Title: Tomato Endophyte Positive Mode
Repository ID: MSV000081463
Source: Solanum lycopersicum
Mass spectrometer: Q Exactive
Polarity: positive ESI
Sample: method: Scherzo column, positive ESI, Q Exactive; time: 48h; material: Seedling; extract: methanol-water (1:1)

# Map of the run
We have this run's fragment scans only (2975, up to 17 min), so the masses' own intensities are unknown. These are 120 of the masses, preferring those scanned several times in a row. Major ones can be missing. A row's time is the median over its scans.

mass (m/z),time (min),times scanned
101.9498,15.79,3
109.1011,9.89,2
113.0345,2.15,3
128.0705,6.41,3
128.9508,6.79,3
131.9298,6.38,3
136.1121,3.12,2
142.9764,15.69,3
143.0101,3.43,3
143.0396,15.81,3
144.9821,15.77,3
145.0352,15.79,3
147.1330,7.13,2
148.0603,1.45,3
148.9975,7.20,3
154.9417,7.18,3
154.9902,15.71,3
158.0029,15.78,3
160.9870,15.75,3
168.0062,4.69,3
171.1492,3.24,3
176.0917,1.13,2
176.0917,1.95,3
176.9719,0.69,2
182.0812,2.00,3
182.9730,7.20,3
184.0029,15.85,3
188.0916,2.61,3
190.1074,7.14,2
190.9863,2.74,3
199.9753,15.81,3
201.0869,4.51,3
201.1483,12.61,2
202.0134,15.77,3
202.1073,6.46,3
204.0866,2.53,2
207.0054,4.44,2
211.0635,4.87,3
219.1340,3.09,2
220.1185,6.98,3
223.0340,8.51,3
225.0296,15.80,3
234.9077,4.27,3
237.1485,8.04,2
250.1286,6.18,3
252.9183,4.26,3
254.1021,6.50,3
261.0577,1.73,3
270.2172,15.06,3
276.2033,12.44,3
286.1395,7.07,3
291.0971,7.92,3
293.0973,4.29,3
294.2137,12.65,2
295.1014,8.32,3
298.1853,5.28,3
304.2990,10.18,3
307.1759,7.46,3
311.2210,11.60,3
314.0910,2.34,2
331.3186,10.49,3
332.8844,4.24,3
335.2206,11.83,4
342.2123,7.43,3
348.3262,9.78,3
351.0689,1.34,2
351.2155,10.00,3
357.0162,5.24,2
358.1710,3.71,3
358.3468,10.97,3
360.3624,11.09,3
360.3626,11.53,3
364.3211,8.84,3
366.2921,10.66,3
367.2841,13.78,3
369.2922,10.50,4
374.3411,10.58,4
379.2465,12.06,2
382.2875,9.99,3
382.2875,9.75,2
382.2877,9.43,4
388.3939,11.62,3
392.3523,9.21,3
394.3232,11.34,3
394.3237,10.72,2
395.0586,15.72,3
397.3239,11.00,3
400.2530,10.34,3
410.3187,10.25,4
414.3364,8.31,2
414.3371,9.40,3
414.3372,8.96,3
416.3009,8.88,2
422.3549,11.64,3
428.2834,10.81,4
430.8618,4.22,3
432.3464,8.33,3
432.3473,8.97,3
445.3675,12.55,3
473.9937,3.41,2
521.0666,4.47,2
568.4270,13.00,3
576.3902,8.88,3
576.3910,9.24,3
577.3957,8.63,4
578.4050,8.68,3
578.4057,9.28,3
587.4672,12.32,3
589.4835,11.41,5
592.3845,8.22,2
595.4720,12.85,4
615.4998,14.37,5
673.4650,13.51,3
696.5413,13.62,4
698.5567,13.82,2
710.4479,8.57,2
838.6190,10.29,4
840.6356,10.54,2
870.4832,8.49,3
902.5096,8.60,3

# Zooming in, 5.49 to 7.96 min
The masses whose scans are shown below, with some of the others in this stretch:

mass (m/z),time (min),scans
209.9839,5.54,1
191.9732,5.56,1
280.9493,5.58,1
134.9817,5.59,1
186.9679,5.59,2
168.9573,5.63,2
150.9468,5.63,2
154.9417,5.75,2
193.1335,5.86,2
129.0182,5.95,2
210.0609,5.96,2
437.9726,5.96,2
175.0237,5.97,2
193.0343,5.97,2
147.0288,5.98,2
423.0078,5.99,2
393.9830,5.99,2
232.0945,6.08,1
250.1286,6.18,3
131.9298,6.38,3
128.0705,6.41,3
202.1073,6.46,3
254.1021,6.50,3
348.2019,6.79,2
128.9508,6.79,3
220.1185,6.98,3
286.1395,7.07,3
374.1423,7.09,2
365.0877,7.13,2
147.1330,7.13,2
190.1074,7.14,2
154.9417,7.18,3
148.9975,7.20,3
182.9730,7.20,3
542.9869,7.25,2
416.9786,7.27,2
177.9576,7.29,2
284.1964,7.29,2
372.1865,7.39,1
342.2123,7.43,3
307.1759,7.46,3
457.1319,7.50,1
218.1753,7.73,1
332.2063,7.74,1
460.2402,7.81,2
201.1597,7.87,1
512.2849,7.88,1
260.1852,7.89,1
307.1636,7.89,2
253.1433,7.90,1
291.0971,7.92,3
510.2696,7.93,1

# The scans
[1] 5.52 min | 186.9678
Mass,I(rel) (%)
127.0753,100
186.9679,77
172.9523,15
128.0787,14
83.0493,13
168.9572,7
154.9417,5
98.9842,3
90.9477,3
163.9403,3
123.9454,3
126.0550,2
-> Reads as inorganic or metal-containing ion. This scan alone may not settle the call. Estimated probability 0.78.

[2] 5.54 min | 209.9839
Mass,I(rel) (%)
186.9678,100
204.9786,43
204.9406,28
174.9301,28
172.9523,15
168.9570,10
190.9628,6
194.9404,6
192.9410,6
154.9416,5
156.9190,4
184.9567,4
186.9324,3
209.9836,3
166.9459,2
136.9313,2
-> Reads as inorganic or metal-containing ion. Estimated probability 0.80.

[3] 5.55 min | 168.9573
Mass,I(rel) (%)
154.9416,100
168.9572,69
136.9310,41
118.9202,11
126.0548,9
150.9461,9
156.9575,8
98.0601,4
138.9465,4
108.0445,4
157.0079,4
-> Reads as metal adduct ion. Estimated probability 0.84.

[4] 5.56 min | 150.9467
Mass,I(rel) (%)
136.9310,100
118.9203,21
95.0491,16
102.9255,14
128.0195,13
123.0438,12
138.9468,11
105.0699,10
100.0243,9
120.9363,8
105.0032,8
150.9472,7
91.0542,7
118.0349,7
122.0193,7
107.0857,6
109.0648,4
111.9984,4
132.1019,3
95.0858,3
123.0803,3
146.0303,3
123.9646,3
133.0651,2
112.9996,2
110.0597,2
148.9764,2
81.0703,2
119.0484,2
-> Neutral losses: CH4O to 118.9203.

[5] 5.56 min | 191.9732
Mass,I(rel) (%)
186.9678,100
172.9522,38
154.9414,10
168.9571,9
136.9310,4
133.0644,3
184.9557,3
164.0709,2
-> Reads as inorganic or metal-containing ion. Estimated probability 0.80.

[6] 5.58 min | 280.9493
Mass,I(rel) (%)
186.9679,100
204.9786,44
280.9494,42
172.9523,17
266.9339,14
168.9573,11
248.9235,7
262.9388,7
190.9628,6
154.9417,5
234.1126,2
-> Reads as inorganic or metal-containing ion. Estimated probability 0.80.

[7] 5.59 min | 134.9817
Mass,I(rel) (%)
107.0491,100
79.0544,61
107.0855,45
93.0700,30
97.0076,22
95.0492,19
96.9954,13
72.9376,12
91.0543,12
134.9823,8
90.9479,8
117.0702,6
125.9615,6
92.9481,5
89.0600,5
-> Tentative composition CH5NaO4P+. Another ion of the same compound would help confirm this. Much of the strong signal is not assigned to this ion.

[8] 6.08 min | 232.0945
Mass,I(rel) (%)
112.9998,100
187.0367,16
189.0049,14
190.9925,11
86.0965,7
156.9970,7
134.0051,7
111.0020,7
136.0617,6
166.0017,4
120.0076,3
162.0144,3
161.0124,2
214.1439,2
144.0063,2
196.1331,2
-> Ion formula C11H15NNaO3+; adduct and structure open. Another ion of the same compound would help confirm this. Estimated probability 0.97.
Peak assignments: 187.0367 C9H8NaO3+ (C2H7N lost); 86.0965 C5H12N+

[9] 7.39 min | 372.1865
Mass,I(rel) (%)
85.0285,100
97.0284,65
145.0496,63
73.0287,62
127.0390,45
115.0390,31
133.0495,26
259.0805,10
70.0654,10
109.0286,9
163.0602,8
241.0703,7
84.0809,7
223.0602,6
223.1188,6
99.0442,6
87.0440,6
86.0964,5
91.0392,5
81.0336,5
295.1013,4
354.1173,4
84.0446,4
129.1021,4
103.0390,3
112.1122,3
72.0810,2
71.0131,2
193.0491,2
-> Ion C14H30NO10+, likely [M+NH4]+ of C14H26O10; structure open. Estimated probability 0.97.
Chance of each structure for C14H26O10 [M+NH4]+: 0.25 CCCOC1OC(COC2OCC(O)C(O)C2O)C(O)C(O)C1O; 0.04 CC(C)OC1OC(COC2OCC(O)C(O)C2O)C(O)C(O)C1O; 0.71 something else
Peak assignments: 295.1013 C11H19O9+; 259.0805 C11H15O7+; 241.0703 C11H13O6+; 163.0602 C6H11O5+; 145.0496 C6H9O4+; 133.0495 C5H9O4+; 127.0390 C6H7O3+; 115.0390 C5H7O3+; 109.0286 C6H5O2+; 99.0442 C5H7O2+; 97.0284 C5H5O2+; 91.0392 C3H7O3+; 87.0440 C4H7O2+; 85.0285 C4H5O2+; 81.0336 C5H5O+; 73.0287 C3H5O2+

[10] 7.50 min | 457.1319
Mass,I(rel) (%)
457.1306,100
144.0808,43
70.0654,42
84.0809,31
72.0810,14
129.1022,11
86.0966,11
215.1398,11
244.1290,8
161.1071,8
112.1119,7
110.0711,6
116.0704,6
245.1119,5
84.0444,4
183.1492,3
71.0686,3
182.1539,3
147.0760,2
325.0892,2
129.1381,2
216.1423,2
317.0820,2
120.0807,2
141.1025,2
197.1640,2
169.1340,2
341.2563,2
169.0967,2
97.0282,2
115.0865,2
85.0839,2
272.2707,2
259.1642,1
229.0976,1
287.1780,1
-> Ranked ion formulas (unconfirmed): C16H21N6O10+ 0.14. Low-mass fragments fit 161.1071 C10H13N2+, 147.0760 C5H11N2O3+, 144.0808 C10H10N+, 129.1381 C7H17N2+, 129.1022 C6H13N2O+, 116.0704 C5H10NO2+, 112.1119 C7H14N+, 110.0711 C5H8N3+, 86.0966 C5H12N+, 84.0809 C5H10N+, 84.0444 C4H6NO+, 72.0810 C4H10N+, 70.0654 C4H8N+. Commonly read as 86.0966 (leucine or isoleucine immonium), 84.0809 (lysine or pipecolate immonium), 70.0654 (proline immonium), though other structures fit.

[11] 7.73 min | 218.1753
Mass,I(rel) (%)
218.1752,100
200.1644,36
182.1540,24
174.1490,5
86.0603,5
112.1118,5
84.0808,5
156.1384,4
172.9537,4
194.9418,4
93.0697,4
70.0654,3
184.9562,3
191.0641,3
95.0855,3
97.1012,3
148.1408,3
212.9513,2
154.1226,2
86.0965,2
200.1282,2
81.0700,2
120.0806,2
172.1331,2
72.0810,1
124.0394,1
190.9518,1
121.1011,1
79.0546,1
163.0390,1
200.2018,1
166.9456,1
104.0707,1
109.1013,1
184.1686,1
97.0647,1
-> Ion C11H24NO3+, likely [M+H]+ of C11H23NO3; structure open. Estimated probability 0.97.
Chance of each structure for C11H23NO3 [M+H]+: 0.35 9-(2-hydroxyethylamino)nonanoic acid, O=C(O)CCCCCCCCNCCO; 0.03 8-(3-hydroxypropylamino)octanoic acid, O=C(O)CCCCCCCNCCCO; 0.62 something else
Peak assignments: 218.1752 C11H24NO3+ (precursor); 200.1644 C11H22NO2+ (H2O lost); 182.1540 C11H20NO+ (2 H2O lost); 174.1490 C9H20NO2+ (C2H4O lost); 172.1331 C9H18NO2+ (C2H6O lost); 156.1384 C9H18NO+ (C2H6O2 lost); 154.1226 C9H16NO+; 120.0806 C8H10N+; 112.1118 C7H14N+; 97.1012 C7H13+; 95.0855 C7H11+; 93.0697 C7H9+; 86.0965 C5H12N+; 86.0603 C4H8NO+; 84.0808 C5H10N+; 81.0700 C6H9+; 70.0654 C4H8N+

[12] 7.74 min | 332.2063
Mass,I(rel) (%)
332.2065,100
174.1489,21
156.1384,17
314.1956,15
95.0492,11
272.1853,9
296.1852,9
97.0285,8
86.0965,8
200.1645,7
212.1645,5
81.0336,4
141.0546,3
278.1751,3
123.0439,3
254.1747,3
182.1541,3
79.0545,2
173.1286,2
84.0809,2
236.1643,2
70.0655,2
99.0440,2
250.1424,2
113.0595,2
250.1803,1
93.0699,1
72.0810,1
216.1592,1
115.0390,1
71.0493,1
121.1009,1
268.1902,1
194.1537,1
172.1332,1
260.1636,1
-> Ion formula C16H30NO6+; adduct and structure open. Estimated probability 0.99.
Peak assignments: 332.2065 C16H30NO6+ (precursor); 314.1956 C16H28NO5+ (H2O lost); 296.1852 C16H26NO4+ (2 H2O lost); 278.1751 C16H24NO3+ (3 H2O lost); 272.1853 C14H26NO4+ (C2H4O2 lost); 268.1902 C15H26NO3+ (CH2O2 + H2O lost); 260.1636 C16H22NO2+; 254.1747 C14H24NO3+ (C2H6O3 lost); 250.1803 C15H24NO2+; 236.1643 C14H22NO2+; 216.1592 C11H22NO3+; 212.1645 C12H22NO2+; 200.1645 C11H22NO2+; 194.1537 C12H20NO+; 182.1541 C11H20NO+; 174.1489 C9H20NO2+; 172.1332 C9H18NO2+; 156.1384 C9H18NO+; 141.0546 C7H9O3+; 123.0439 C7H7O2+; 121.1009 C9H13+; 115.0390 C5H7O3+; 113.0595 C6H9O2+; 99.0440 C5H7O2+; 97.0285 C5H5O2+; 95.0492 C6H7O+; 93.0699 C7H9+; 86.0965 C5H12N+; 84.0809 C5H10N+; 81.0336 C5H5O+; 79.0545 C6H7+; 72.0810 C4H10N+; 71.0493 C4H7O+; 70.0655 C4H8N+

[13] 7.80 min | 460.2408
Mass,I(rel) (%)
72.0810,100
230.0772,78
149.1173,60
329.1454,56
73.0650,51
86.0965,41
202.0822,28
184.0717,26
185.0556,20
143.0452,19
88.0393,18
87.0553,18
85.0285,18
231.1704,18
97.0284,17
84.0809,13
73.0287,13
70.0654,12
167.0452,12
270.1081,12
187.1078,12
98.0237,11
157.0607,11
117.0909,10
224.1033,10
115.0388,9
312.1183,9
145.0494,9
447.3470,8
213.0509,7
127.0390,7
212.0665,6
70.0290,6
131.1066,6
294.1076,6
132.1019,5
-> Ion C19H34N5O8+, likely [M+H]+ of C19H33N5O8; structure open. Estimated probability 0.95.
Chance of each structure for C19H33N5O8 [M+H]+: 0.09 CC(C)CC(NC(=O)C(NC(=O)C(CC(=O)O)NC(=O)C(N)CC(N)=O)C(C)C)C(=O)O (in silico); 0.03 CCC(C)C(NC(=O)C(NC(=O)C(CC(=O)O)NC(=O)C(N)CC(N)=O)C(C)C)C(=O)O (in silico); 0.88 something else
Peak assignments: 329.1454 C13H21N4O6+; 312.1183 C13H18N3O6+; 270.1081 C11H16N3O5+; 231.1704 C11H23N2O3+; 230.0772 C8H12N3O5+; 224.1033 C10H14N3O3+; 213.0509 C8H9N2O5+; 212.0665 C8H10N3O4+; 202.0822 C7H12N3O4+; 187.1078 C8H15N2O3+; 185.0556 C7H9N2O4+; 184.0717 C7H10N3O3+; 167.0452 C7H7N2O3+; 157.0607 C6H9N2O3+; 149.1173 C7H17O3+; 145.0494 C6H9O4+; 143.0452 C5H7N2O3+; 132.1019 C6H14NO2+; 131.1066 C7H15O2+; 127.0390 C6H7O3+; 117.0909 C6H13O2+; 115.0388 C5H7O3+; 98.0237 C4H4NO2+; 97.0284 C5H5O2+; 88.0393 C3H6NO2+; 87.0553 C3H7N2O+; 86.0965 C5H12N+; 85.0285 C4H5O2+; 84.0809 C5H10N+; 73.0650 C4H9O+; 73.0287 C3H5O2+; 72.0810 C4H10N+; 70.0654 C4H8N+; 70.0290 C3H4NO+

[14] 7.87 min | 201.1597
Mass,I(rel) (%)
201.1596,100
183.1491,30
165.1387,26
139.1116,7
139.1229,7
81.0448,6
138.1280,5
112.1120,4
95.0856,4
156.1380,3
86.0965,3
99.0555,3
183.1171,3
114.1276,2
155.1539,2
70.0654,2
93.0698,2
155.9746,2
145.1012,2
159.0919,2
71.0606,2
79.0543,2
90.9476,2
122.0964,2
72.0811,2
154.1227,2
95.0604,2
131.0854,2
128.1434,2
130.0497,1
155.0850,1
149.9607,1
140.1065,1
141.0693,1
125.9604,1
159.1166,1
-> Ion formula C10H21N2O2+; adduct and structure open. Estimated probability 0.92.
Peak assignments: 201.1596 C10H21N2O2+ (precursor); 183.1491 C10H19N2O+ (H2O lost); 165.1387 C10H17N2+ (2 H2O lost); 156.1380 C9H18NO+ (CH3NO lost); 155.1539 C9H19N2+ (CH2O2 lost); 154.1227 C9H16NO+ (CH5NO lost); 140.1065 C8H14NO+ (C2H7NO lost); 139.1229 C8H15N2+ (C2H6O2 lost); 139.1116 C9H15O+ (CH6N2O lost); 138.1280 C9H16N+ (CH5NO2 lost); 128.1434 C8H18N+ (C2H3NO2 lost); 122.0964 C8H12N+; 114.1276 C7H16N+ (C3H5NO2 lost); 112.1120 C7H14N+ (C3H7NO2 lost); 99.0555 C4H7N2O+; 95.0856 C7H11+; 95.0604 C5H7N2+; 93.0698 C7H9+; 86.0965 C5H12N+; 81.0448 C4H5N2+; 79.0543 C6H7+; 72.0811 C4H10N+; 71.0606 C3H7N2+; 70.0654 C4H8N+

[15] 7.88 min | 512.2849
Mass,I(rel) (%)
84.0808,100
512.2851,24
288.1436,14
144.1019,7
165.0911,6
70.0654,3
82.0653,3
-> Ranked ion formulas (unconfirmed): C26H42NO9+ 0.86. Assuming C26H42NO9+: assigned product ions: 288.1436 C13H22NO6+, 165.0911 C10H13O2+.

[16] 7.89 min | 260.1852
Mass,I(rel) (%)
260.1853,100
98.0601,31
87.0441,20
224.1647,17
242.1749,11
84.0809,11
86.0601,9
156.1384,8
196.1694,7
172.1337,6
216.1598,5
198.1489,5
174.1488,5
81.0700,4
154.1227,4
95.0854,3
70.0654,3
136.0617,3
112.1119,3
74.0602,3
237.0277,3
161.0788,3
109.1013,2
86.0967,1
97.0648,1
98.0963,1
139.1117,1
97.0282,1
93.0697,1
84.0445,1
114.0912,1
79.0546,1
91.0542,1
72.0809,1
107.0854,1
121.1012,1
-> Ion formula C13H26NO4+; adduct and structure open. Estimated probability 0.99.
Peak assignments: 260.1853 C13H26NO4+ (precursor); 242.1749 C13H24NO3+ (H2O lost); 224.1647 C13H22NO2+ (2 H2O lost); 216.1598 C11H22NO3+ (C2H4O lost); 198.1489 C11H20NO2+ (C2H6O2 lost); 196.1694 C12H22NO+ (CH2O2 + H2O lost); 174.1488 C9H20NO2+ (C4H6O2 lost); 172.1337 C9H18NO2+ (C4H8O2 lost); 156.1384 C9H18NO+; 154.1227 C9H16NO+; 139.1117 C9H15O+; 112.1119 C7H14N+; 109.1013 C8H13+; 98.0963 C6H12N+; 98.0601 C5H8NO+; 97.0648 C6H9O+; 95.0854 C7H11+; 87.0441 C4H7O2+; 86.0967 C5H12N+; 86.0601 C4H8NO+; 84.0809 C5H10N+; 81.0700 C6H9+; 74.0602 C3H8NO+; 70.0654 C4H8N+

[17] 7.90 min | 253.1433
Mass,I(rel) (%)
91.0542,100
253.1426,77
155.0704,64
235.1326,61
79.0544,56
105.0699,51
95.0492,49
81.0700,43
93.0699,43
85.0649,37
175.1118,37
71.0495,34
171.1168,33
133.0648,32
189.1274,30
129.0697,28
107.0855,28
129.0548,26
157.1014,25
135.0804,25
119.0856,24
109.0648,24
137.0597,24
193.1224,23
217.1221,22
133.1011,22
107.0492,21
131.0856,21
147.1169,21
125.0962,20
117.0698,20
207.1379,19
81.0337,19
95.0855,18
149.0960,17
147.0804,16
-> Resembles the [M+H-H2O]+ spectrum of Dihydroartemisinin (CC1CCC2C(C)C(O)OC3OC4(C)CCC1C32OO4, m/z 267.1591); the precursor differs by -CH2. Ion formula C14H21O4+. The link is tentative.
Peak assignments: 253.1426 C14H21O4+ (precursor); 235.1326 C14H19O3+ (H2O lost); 217.1221 C14H17O2+ (2 H2O lost); 207.1379 C13H19O2+ (CH2O2 lost); 193.1224 C12H17O2+ (C2H4O2 lost); 189.1274 C13H17O+ (CH2O2 + H2O lost); 175.1118 C12H15O+ (C2H6O3 lost); 171.1168 C13H15+; 157.1014 C12H13+; 149.0960 C10H13O+; 147.1169 C11H15+; 147.0804 C10H11O+; 137.0597 C8H9O2+; 135.0804 C9H11O+; 133.1011 C10H13+; 133.0648 C9H9O+; 131.0856 C10H11+; 129.0697 C10H9+; 125.0962 C8H13O+; 119.0856 C9H11+; 117.0698 C9H9+; 109.0648 C7H9O+; 107.0855 C8H11+; 107.0492 C7H7O+; 105.0699 C8H9+; 95.0855 C7H11+; 95.0492 C6H7O+; 93.0699 C7H9+; 91.0542 C7H7+; 85.0649 C5H9O+; 81.0700 C6H9+; 81.0337 C5H5O+; 79.0544 C6H7+; 71.0495 C4H7O+

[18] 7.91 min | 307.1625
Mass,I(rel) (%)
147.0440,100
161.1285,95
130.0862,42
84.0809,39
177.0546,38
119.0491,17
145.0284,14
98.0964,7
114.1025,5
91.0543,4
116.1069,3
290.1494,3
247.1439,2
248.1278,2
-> Tentative composition C14H24N2NaO4+. Another ion of the same compound would help confirm this. Estimated probability 0.82.
Peak assignments: 161.1285 C7H17N2O2+; 147.0440 C9H7O2+; 145.0284 C9H5O2+; 130.0862 C6H12NO2+; 119.0491 C8H7O+; 98.0964 C6H12N+; 84.0809 C5H10N+

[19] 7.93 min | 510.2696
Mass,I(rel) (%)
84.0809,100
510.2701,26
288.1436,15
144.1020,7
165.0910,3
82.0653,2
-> Tentative composition C26H40NO9+. Another ion of the same compound would help confirm this. Estimated probability 0.69.
Peak assignments: 510.2701 C26H40NO9+ (precursor); 288.1436 C13H22NO6+; 144.1020 C7H14NO2+; 84.0809 C5H10N+

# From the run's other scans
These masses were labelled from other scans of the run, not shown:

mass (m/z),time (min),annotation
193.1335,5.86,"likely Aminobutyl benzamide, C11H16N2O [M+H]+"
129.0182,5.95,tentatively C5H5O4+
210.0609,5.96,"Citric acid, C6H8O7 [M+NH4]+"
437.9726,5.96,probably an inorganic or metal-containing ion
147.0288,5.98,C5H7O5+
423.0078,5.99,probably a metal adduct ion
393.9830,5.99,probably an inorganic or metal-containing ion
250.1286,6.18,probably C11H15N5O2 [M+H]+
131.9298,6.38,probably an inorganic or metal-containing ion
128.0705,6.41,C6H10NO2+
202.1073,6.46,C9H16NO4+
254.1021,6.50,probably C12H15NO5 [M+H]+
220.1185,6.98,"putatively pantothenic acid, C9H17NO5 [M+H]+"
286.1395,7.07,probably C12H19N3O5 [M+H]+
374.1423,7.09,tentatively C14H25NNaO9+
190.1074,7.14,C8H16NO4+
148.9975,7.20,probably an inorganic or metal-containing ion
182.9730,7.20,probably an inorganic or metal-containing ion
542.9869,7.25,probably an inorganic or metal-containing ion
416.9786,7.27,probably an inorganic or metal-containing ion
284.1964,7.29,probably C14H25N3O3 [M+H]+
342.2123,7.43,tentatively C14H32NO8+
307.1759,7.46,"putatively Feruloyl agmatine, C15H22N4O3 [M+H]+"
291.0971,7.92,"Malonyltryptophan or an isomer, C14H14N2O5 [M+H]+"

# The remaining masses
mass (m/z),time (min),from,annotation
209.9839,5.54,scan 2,probably an inorganic or metal-containing ion
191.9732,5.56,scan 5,probably an inorganic or metal-containing ion
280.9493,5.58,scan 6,probably an inorganic or metal-containing ion
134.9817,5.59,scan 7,tentatively CH5NaO4P+ (the spectrum may be mixed)
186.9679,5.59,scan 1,probably an inorganic or metal-containing ion
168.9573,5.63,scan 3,probably a metal adduct ion
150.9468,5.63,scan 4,not assigned
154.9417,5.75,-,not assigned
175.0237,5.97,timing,probably [M+H-H2O]+ of the molecule that gives 210.0609 (Citric acid)
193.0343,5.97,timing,probably [M+H]+ of the molecule that gives 210.0609 (Citric acid)
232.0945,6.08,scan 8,probably C11H15NNaO3+
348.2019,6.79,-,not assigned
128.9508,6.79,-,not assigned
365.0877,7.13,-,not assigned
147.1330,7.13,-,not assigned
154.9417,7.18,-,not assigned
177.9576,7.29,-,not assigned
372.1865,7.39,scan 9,probably C14H26O10 [M+NH4]+
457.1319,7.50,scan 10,not assigned
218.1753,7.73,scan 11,probably C11H23NO3 [M+H]+
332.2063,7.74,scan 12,C16H30NO6+
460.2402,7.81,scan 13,probably C19H33N5O8 [M+H]+
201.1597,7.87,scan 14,C10H21N2O2+
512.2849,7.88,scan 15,not assigned
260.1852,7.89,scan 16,C13H26NO4+
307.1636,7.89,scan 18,tentatively C14H24N2NaO4+
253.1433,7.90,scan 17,C14H21O4+
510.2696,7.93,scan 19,tentatively C26H40NO9+

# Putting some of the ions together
- At 5.96 min, 3 masses probably come from one molecule, Citric acid (C6H8O7): 210.0609 [M+NH4]+, 193.0343 [M+H]+ and 175.0237 [M+H-H2O]+.